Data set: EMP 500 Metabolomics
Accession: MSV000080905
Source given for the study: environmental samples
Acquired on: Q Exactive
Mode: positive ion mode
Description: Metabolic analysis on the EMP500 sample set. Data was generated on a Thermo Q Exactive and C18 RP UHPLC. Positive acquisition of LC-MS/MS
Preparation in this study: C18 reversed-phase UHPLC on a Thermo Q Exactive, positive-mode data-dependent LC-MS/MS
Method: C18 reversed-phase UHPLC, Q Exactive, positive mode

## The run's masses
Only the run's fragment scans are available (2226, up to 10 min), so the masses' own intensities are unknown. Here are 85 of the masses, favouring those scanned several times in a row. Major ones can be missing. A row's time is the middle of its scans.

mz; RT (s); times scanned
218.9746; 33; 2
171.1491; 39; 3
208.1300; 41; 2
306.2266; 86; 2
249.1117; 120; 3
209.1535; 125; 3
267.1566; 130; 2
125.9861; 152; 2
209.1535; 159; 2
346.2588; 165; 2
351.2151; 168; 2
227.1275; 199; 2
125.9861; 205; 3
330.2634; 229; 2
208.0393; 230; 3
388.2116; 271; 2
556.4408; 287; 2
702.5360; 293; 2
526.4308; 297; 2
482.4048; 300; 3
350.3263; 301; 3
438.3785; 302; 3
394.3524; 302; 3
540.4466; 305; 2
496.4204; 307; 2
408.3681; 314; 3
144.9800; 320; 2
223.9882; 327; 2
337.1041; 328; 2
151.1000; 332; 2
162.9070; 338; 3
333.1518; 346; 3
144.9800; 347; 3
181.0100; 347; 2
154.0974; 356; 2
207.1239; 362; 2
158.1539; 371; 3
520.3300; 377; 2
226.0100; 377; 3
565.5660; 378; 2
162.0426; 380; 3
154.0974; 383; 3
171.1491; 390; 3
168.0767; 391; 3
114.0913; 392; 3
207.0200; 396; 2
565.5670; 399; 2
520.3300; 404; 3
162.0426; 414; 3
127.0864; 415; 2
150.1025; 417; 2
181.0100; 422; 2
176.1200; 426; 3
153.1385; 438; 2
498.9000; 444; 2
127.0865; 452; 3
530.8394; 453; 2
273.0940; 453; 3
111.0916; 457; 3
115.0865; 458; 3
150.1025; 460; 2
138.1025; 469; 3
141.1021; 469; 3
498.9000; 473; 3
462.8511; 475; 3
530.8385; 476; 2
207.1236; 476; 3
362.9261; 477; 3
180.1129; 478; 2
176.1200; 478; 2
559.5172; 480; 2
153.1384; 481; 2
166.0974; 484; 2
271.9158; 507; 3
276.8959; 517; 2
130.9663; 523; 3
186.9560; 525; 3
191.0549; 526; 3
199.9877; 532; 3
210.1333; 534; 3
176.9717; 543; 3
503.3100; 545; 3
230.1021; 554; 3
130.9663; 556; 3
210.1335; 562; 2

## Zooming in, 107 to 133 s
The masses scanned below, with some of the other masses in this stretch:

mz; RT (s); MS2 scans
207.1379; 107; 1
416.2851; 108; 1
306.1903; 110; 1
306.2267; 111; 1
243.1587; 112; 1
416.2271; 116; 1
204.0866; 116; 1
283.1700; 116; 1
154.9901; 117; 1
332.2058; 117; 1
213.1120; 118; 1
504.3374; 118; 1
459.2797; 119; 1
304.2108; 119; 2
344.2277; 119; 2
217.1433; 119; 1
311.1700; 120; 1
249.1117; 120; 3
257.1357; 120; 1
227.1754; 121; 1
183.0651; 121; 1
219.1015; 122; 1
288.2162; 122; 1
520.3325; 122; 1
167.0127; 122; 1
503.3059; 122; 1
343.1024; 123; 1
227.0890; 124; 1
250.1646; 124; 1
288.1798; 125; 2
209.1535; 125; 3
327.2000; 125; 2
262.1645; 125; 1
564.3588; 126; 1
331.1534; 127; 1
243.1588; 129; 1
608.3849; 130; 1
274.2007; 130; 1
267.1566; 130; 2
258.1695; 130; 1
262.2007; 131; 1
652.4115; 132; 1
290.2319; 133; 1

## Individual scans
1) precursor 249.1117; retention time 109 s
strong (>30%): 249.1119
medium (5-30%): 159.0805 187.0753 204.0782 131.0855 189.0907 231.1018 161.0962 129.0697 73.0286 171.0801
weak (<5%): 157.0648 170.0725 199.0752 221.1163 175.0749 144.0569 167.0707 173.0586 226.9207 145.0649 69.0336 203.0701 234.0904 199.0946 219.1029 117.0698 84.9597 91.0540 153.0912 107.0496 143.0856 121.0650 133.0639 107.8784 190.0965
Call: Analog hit: 1-[3-hydroxy-2-(2-hydroxypropan-2-yl)-2,3-dihydro-1-benzofuran-5-yl]ethanone | CC(=O)c1ccc2c(c1)C(O)C(C(C)(C)O)O2 | [M+H-H2O]+ | delta +30.0106 | +CH2O. Ion formula C14H17O4+. The scaffold is a hypothesis.
Annotated peaks: 73.0286 C3H5O2+; 91.0540 C7H7+; 121.0650 C8H9O+; 129.0697 C10H9+; 131.0855 C10H11+; 145.0649 C10H9O+; 157.0648 C11H9O+ (C3H8O3 lost); 159.0805 C11H11O+ (C3H6O3 lost); 161.0962 C11H13O+ (C3H4O3 lost); 171.0801 C12H11O+ (C2H6O3 lost); 175.0749 C11H11O2+ (C3H6O2 lost); 187.0753 C12H11O2+ (C2H6O2 lost); 189.0907 C12H13O2+ (C2H4O2 lost); 199.0752 C13H11O2+; 204.0782 C12H12O3+•; 231.1018 C14H15O3+ (H2O lost); 249.1119 precursor

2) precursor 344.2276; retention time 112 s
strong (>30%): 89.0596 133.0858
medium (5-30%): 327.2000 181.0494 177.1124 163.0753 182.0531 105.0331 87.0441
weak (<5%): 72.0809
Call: Best structure, with high confidence: heptaethylene glycol, OCCOCCOCCOCCOCCOCCOCCO (C14H30O8, [M+NH4]+). Likely class: Organooxygen compounds.
Structure candidates for C14H30O8 [M+NH4]+, most likely first: heptaethylene glycol, OCCOCCOCCOCCOCCOCCOCCO: 0.93; something else: 0.07
Annotated peaks: 87.0441 C4H7O2+; 89.0596 C4H9O2+ from *CCOCCO; 105.0331 C7H5O+; 163.0753 C10H11O2+; 177.1124 C8H17O4+ from *CCOCCOCCOCCO; 327.2000 C14H31O8+ (NH3 lost)

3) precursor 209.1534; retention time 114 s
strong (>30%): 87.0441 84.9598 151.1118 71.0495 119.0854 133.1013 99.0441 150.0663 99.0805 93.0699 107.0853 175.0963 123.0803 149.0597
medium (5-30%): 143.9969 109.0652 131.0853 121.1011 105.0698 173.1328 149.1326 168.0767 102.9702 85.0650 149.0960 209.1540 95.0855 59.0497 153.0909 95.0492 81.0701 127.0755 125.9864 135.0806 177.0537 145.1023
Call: Likely formula C13H20O2 ([M+H]+, ion C13H21O2+).
Annotated peaks: 59.0497 C3H7O+; 71.0495 C4H7O+; 81.0701 C6H9+; 85.0650 C5H9O+; 87.0441 C4H7O2+; 93.0699 C7H9+; 95.0492 C6H7O+; 95.0855 C7H11+; 99.0441 C5H7O2+; 99.0805 C6H11O+; 105.0698 C8H9+; 107.0853 C8H11+; 109.0652 C7H9O+; 119.0854 C9H11+ (C4H10O2 lost); 121.1011 C9H13+ (C4H8O2 lost); 123.0803 C8H11O+ (C5H10O lost); 127.0755 C7H11O2+ (C6H10 lost); 131.0853 C10H11+; 135.0806 C9H11O+ (C4H10O lost); 149.0960 C10H13O+ (C3H8O lost); 149.1326 C11H17+ (C2H4O2 lost); 151.1118 C10H15O+ (C3H6O lost); 153.0909 C9H13O2+ (C4H8 lost); 173.1328 C13H17+ (2 H2O lost); 209.1540 precursor

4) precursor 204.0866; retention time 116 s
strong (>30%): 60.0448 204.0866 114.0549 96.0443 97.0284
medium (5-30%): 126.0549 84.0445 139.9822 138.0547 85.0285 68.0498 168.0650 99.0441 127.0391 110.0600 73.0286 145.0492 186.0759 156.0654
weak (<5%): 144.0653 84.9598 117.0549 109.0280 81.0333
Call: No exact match. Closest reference: Glucosamine, NC1C(O)OC(CO)C(O)C1O ([M+H-H2O]+ 162.0761), shifted by +42.0106 (+C2H2O). That gives C8H14NO5+. The link is tentative.
Annotated peaks: 60.0448 C2H6NO+; 68.0498 C4H6N+; 73.0286 C3H5O2+; 81.0333 C5H5O+; 84.0445 C4H6NO+; 85.0285 C4H5O2+; 96.0443 C5H6NO+; 97.0284 C5H5O2+; 99.0441 C5H7O2+; 109.0280 C6H5O2+; 110.0600 C6H8NO+ (C2H6O4 lost); 114.0549 C5H8NO2+ (C3H6O3 lost); 126.0549 C6H8NO2+ (C2H6O3 lost); 127.0391 C6H7O3+ (C2H7NO2 lost); 138.0547 C7H8NO2+; 144.0653 C6H10NO3+ (C2H4O2 lost); 145.0492 C6H9O4+ (C2H5NO lost); 156.0654 C7H10NO3+ (CH4O2 lost); 168.0650 C8H10NO3+ (2 H2O lost); 186.0759 C8H12NO4+ (H2O lost); 204.0866 precursor

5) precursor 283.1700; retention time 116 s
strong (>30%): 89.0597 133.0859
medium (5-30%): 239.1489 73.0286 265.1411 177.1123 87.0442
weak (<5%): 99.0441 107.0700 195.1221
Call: Low-mass fragments fit 89.0597 C4H9O2+, 87.0442 C4H7O2+, 73.0286 C3H5O2+. Often a marker: 89.0597 (polyethylene glycol unit); isomers are possible.

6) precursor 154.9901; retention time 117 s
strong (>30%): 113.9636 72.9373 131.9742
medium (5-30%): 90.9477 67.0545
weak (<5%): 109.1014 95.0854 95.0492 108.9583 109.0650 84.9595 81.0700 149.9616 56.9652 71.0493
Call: Likely inorganic or metal-containing ion.

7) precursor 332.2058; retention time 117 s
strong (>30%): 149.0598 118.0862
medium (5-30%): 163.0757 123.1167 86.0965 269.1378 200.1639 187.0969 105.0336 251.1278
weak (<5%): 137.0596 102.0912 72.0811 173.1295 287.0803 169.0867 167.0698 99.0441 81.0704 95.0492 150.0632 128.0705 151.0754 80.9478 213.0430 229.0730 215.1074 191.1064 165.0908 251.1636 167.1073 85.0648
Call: Tentative composition C16H30NO6+. This scan alone may not settle the call.
Annotated peaks: 86.0965 C5H12N+; 105.0336 C7H5O+; 118.0862 C5H12NO2+; 123.1167 C9H15+; 137.0596 C8H9O2+; 149.0598 C9H9O2+; 163.0757 C10H11O2+; 187.0969 C9H15O4+; 200.1639 C11H22NO2+; 251.1278 C14H19O4+; 269.1378 C14H21O5+

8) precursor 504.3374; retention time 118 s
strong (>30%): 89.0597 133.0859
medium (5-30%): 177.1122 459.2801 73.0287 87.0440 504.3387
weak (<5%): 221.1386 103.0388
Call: [M+NH4]+ of C22H46O11; best candidate, uncertain: CCOCCOCCOCCOCCOCCOCCOCCOCCOCCOCCO. Likely class: Organooxygen compounds.
Structure candidates for C22H46O11 [M+NH4]+, most likely first: CCOCCOCCOCCOCCOCCOCCOCCOCCOCCOCCO: 0.64; OCCOCCOCCOCCOCCCCOCCOCCOCCOCCOCCO: 0.03; something else: 0.33
Annotated peaks: 73.0287 C3H5O2+; 87.0440 C4H7O2+; 89.0597 C4H9O2+; 177.1122 C8H17O4+; 459.2801 C20H43O11+ (C2H7N lost); 504.3387 precursor

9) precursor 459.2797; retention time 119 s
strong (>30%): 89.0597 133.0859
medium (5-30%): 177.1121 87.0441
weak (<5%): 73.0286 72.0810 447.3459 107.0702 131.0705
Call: [M+H]+ of C20H42O11; best candidate, uncertain: decaethylene glycol, OCCOCCOCCOCCOCCOCCOCCOCCOCCOCCO. Likely class: Organooxygen compounds.
Structure candidates for C20H42O11 [M+H]+, most likely first: decaethylene glycol, OCCOCCOCCOCCOCCOCCOCCOCCOCCOCCO: 0.67; something else: 0.33
Annotated peaks: 73.0286 C3H5O2+; 87.0441 C4H7O2+; 89.0597 C4H9O2+; 177.1121 C8H17O4+

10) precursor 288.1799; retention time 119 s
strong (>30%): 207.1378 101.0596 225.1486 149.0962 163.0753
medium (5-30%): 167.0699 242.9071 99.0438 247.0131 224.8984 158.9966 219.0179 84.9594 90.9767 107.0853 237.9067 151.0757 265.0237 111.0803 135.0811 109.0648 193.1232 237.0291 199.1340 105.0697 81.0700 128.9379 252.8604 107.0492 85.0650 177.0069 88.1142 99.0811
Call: The ion is C14H26NO5+.
Annotated peaks: 81.0700 C6H9+; 85.0650 C5H9O+; 99.0438 C5H7O2+; 99.0811 C6H11O+; 101.0596 C5H9O2+; 105.0697 C8H9+; 107.0492 C7H7O+; 107.0853 C8H11+; 109.0648 C7H9O+; 111.0803 C7H11O+; 135.0811 C9H11O+; 149.0962 C10H13O+; 151.0757 C9H11O2+; 193.1232 C12H17O2+; 199.1340 C11H19O3+ (C3H7NO2 lost); 207.1378 C13H19O2+; 225.1486 C13H21O3+ (CH5NO2 lost)

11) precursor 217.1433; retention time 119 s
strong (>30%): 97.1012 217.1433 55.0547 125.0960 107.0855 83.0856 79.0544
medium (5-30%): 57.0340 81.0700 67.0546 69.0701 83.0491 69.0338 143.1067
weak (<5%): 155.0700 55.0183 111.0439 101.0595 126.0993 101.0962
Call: Tentatively the lipid MG 8:0;O (C11H22O5, [M+H-H2O]+).
Annotated peaks: 55.0183 C3H3O+; 55.0547 C4H7+; 57.0340 C3H5O+; 67.0546 C5H7+; 69.0338 C4H5O+; 69.0701 C5H9+; 79.0544 C6H7+; 81.0700 C6H9+; 83.0491 C5H7O+; 83.0856 C6H11+; 97.1012 C7H13+; 107.0855 C8H11+; 125.0960 C8H13O+ (C3H8O3 lost); 143.1067 C8H15O2+ (C3H6O2 lost); 155.0700 C8H11O3+; 217.1433 precursor

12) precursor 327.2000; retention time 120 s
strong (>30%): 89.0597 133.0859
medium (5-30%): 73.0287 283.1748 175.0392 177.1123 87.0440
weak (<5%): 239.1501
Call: The ion is C14H31O8+. Possibly formed in the source.
Annotated peaks: 73.0287 C3H5O2+; 87.0440 C4H7O2+; 89.0597 C4H9O2+; 177.1123 C8H17O4+; 283.1748 C12H27O7+ (C2H4O lost)

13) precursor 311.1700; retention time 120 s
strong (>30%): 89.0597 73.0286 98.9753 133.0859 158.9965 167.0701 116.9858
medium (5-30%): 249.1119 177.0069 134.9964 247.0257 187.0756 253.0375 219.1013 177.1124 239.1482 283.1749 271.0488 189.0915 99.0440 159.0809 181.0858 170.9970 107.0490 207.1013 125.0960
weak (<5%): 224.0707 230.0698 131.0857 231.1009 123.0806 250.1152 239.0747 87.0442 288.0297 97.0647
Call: Likely formula C13H26O8 ([M+H]+, ion C13H27O8+). This scan alone may not settle the call.
Structure candidates for C13H26O8 [M+H]+, most likely first: O=COCCOCCOCCOCCOCCOCCO: 0.43; O=C(O)CCOCCOCCOCCOCCOCCO: 0.04; something else: 0.53
Annotated peaks: 73.0286 C3H5O2+; 89.0597 C4H9O2+; 99.0440 C5H7O2+; 107.0490 C7H7O+; 125.0960 C8H13O+; 131.0857 C10H11+; 159.0809 C11H11O+; 167.0701 C9H11O3+; 177.1124 C8H17O4+; 181.0858 C10H13O3+; 207.1013 C12H15O3+; 239.1482 C10H23O6+ (C3H4O2 lost); 283.1749 C12H27O7+ (CO lost)

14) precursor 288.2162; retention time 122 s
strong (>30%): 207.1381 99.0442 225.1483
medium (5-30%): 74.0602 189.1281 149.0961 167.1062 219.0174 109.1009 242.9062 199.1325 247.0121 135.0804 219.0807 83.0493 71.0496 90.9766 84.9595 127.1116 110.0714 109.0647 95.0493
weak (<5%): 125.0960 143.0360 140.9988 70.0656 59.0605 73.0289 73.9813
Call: The ion is C15H30NO4+.
Annotated peaks: 70.0656 C4H8N+; 71.0496 C4H7O+; 73.0289 C3H5O2+; 74.0602 C3H8NO+; 83.0493 C5H7O+; 95.0493 C6H7O+; 99.0442 C5H7O2+; 109.0647 C7H9O+; 109.1009 C8H13+; 125.0960 C8H13O+; 127.1116 C8H15O+; 135.0804 C9H11O+; 149.0961 C10H13O+; 189.1281 C13H17O+; 199.1325 C11H19O3+ (C4H11NO lost); 207.1381 C13H19O2+; 225.1483 C13H21O3+

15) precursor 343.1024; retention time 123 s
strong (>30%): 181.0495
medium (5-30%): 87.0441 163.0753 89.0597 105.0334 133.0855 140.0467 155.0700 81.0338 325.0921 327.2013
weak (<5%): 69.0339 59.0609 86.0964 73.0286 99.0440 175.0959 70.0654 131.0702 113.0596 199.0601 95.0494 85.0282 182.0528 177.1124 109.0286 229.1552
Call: [M+H-H2O]+ of C15H20O10; a weak lead is COc1cc(C(=O)OCC2OC(O)C(O)C(O)C2O)cc(OC)c1O or something close to it. Likely class: Tannins.
Structure candidates, most likely first: COc1cc(C(=O)OCC2OC(O)C(O)C(O)C2O)cc(OC)c1O as [M+H-H2O]+: 0.44; Benzoic acid + 1O, 2MeO, O-Hex, COc1cc(C(=O)OC2OC(CO)C(O)C(O)C2O)cc(OC)c1O as [M+H-H2O]+: 0.09; COc1cc2cc(OC)c1OC1OC(COC2=O)C(O)C(O)C1O as [M+H]+: 0.03; something else: 0.44
Annotated peaks: 69.0339 C4H5O+; 81.0338 C5H5O+; 87.0441 C4H7O2+; 89.0597 C4H9O2+; 105.0334 C7H5O+; 155.0700 C8H11O3+; 163.0753 C10H11O2+; 181.0495 C9H9O4+; 325.0921 C15H17O8+ (H2O lost)

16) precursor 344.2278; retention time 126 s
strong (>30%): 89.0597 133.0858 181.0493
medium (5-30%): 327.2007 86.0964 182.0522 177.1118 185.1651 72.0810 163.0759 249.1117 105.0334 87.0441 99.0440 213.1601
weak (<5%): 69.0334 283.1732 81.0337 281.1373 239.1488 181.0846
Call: [M+NH4]+ of C14H30O8: heptaethylene glycol, OCCOCCOCCOCCOCCOCCOCCO, or an isomer much like it.
Structure candidates for C14H30O8 [M+NH4]+, most likely first: heptaethylene glycol, OCCOCCOCCOCCOCCOCCOCCO: 0.32; something else: 0.68
Annotated peaks: 69.0334 C4H5O+; 87.0441 C4H7O2+; 89.0597 C4H9O2+; 99.0440 C5H7O2+; 105.0334 C7H5O+; 163.0759 C10H11O2+; 177.1118 C8H17O4+; 327.2007 C14H31O8+ (NH3 lost)

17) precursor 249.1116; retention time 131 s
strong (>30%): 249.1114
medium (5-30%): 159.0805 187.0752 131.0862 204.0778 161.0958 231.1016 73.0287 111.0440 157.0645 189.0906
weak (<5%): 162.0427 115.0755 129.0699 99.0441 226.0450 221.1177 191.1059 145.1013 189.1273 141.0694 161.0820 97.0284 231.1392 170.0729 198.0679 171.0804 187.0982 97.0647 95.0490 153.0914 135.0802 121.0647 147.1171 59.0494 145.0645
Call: The ion is C14H17O4+.
Annotated peaks: 59.0494 C3H7O+; 73.0287 C3H5O2+; 95.0490 C6H7O+; 97.0284 C5H5O2+; 97.0647 C6H9O+; 99.0441 C5H7O2+; 111.0440 C6H7O2+; 115.0755 C6H11O2+; 121.0647 C8H9O+; 129.0699 C10H9+; 131.0862 C10H11+; 135.0802 C9H11O+; 141.0694 C11H9+; 145.0645 C10H9O+; 145.1013 C11H13+; 147.1171 C11H15+; 153.0914 C9H13O2+ (C5H4O2 lost); 157.0645 C11H9O+ (C3H8O3 lost); 159.0805 C11H11O+ (C3H6O3 lost); 161.0958 C11H13O+ (C3H4O3 lost); 170.0729 C12H10O+•; 171.0804 C12H11O+ (C2H6O3 lost); 187.0752 C12H11O2+ (C2H6O2 lost); 189.0906 C12H13O2+ (C2H4O2 lost); 191.1059 C12H15O2+ (C2H2O2 lost); 198.0679 C13H10O2+•; 204.0778 C12H12O3+•; 221.1177 C13H17O3+ (CO lost); 231.1016 C14H15O3+ (H2O lost); 249.1114 precursor

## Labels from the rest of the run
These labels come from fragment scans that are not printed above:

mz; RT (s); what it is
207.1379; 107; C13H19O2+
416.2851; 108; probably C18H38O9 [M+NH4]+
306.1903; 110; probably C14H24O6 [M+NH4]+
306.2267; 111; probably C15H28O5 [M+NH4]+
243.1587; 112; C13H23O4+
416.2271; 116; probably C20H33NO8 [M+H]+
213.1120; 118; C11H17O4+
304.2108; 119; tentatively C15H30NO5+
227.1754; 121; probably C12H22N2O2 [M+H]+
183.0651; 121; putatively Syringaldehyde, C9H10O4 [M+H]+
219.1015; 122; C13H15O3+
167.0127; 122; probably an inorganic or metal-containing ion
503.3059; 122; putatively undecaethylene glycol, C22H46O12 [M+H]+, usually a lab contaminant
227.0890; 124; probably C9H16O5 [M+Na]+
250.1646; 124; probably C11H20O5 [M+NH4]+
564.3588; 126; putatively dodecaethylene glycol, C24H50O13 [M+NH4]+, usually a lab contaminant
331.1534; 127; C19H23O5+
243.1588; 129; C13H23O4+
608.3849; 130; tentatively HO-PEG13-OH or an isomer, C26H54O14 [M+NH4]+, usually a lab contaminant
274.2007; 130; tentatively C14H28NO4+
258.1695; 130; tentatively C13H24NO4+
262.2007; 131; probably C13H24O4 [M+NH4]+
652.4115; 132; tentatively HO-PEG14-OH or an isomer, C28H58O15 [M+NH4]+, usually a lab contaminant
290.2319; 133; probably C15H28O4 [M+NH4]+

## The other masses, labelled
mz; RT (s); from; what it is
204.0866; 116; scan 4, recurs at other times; C8H14NO5+ (perhaps background, or a peak's tail)
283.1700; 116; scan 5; unassigned
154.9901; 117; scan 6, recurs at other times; probably an inorganic or metal-containing ion (perhaps background, or a peak's tail)
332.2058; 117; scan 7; tentatively C16H30NO6+
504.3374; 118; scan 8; tentatively CCOCCOCCOCCOCCOCCOCCOCCOCCOCCOCCO, C22H46O11 [M+NH4]+, usually a lab contaminant
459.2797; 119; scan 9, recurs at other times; tentatively decaethylene glycol, C20H42O11 [M+H]+, usually a lab contaminant (perhaps background, or a peak's tail)
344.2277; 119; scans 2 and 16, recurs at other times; heptaethylene glycol, C14H30O8 [M+NH4]+, usually a lab contaminant (perhaps background, or a peak's tail)
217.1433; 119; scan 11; tentatively MG 8:0;O, C11H22O5 [M+H-H2O]+
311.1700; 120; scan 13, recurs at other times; probably C13H26O8 [M+H]+ (perhaps background, or a peak's tail)
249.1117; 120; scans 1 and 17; C14H17O4+
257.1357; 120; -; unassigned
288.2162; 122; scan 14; C15H30NO4+
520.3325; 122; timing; probably [M+NH4]+ of the molecule that gives 503.3059 (putatively undecaethylene glycol), usually a lab contaminant
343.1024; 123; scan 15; tentatively COc1cc(C(=O)OCC2OC(O)C(O)C(O)C2O)cc(OC)c1O or an isomer, C15H20O10 [M+H-H2O]+
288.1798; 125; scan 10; C14H26NO5+
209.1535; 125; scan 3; probably C13H20O2 [M+H]+
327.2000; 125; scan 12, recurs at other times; C14H31O8+ (perhaps background, or a peak's tail)
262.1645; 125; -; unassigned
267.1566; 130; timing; probably [M+Na]+ of the molecule that gives 262.2007 (C13H24O4)

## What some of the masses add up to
- At 122 s, 2 masses probably come from one molecule, putatively undecaethylene glycol (C22H46O12), usually a lab contaminant: 503.3059 [M+H]+ and 520.3325 [M+NH4]+.
- At 131 s, 2 masses probably come from one molecule, C13H24O4: 262.2007 [M+NH4]+ and 267.1566 [M+Na]+.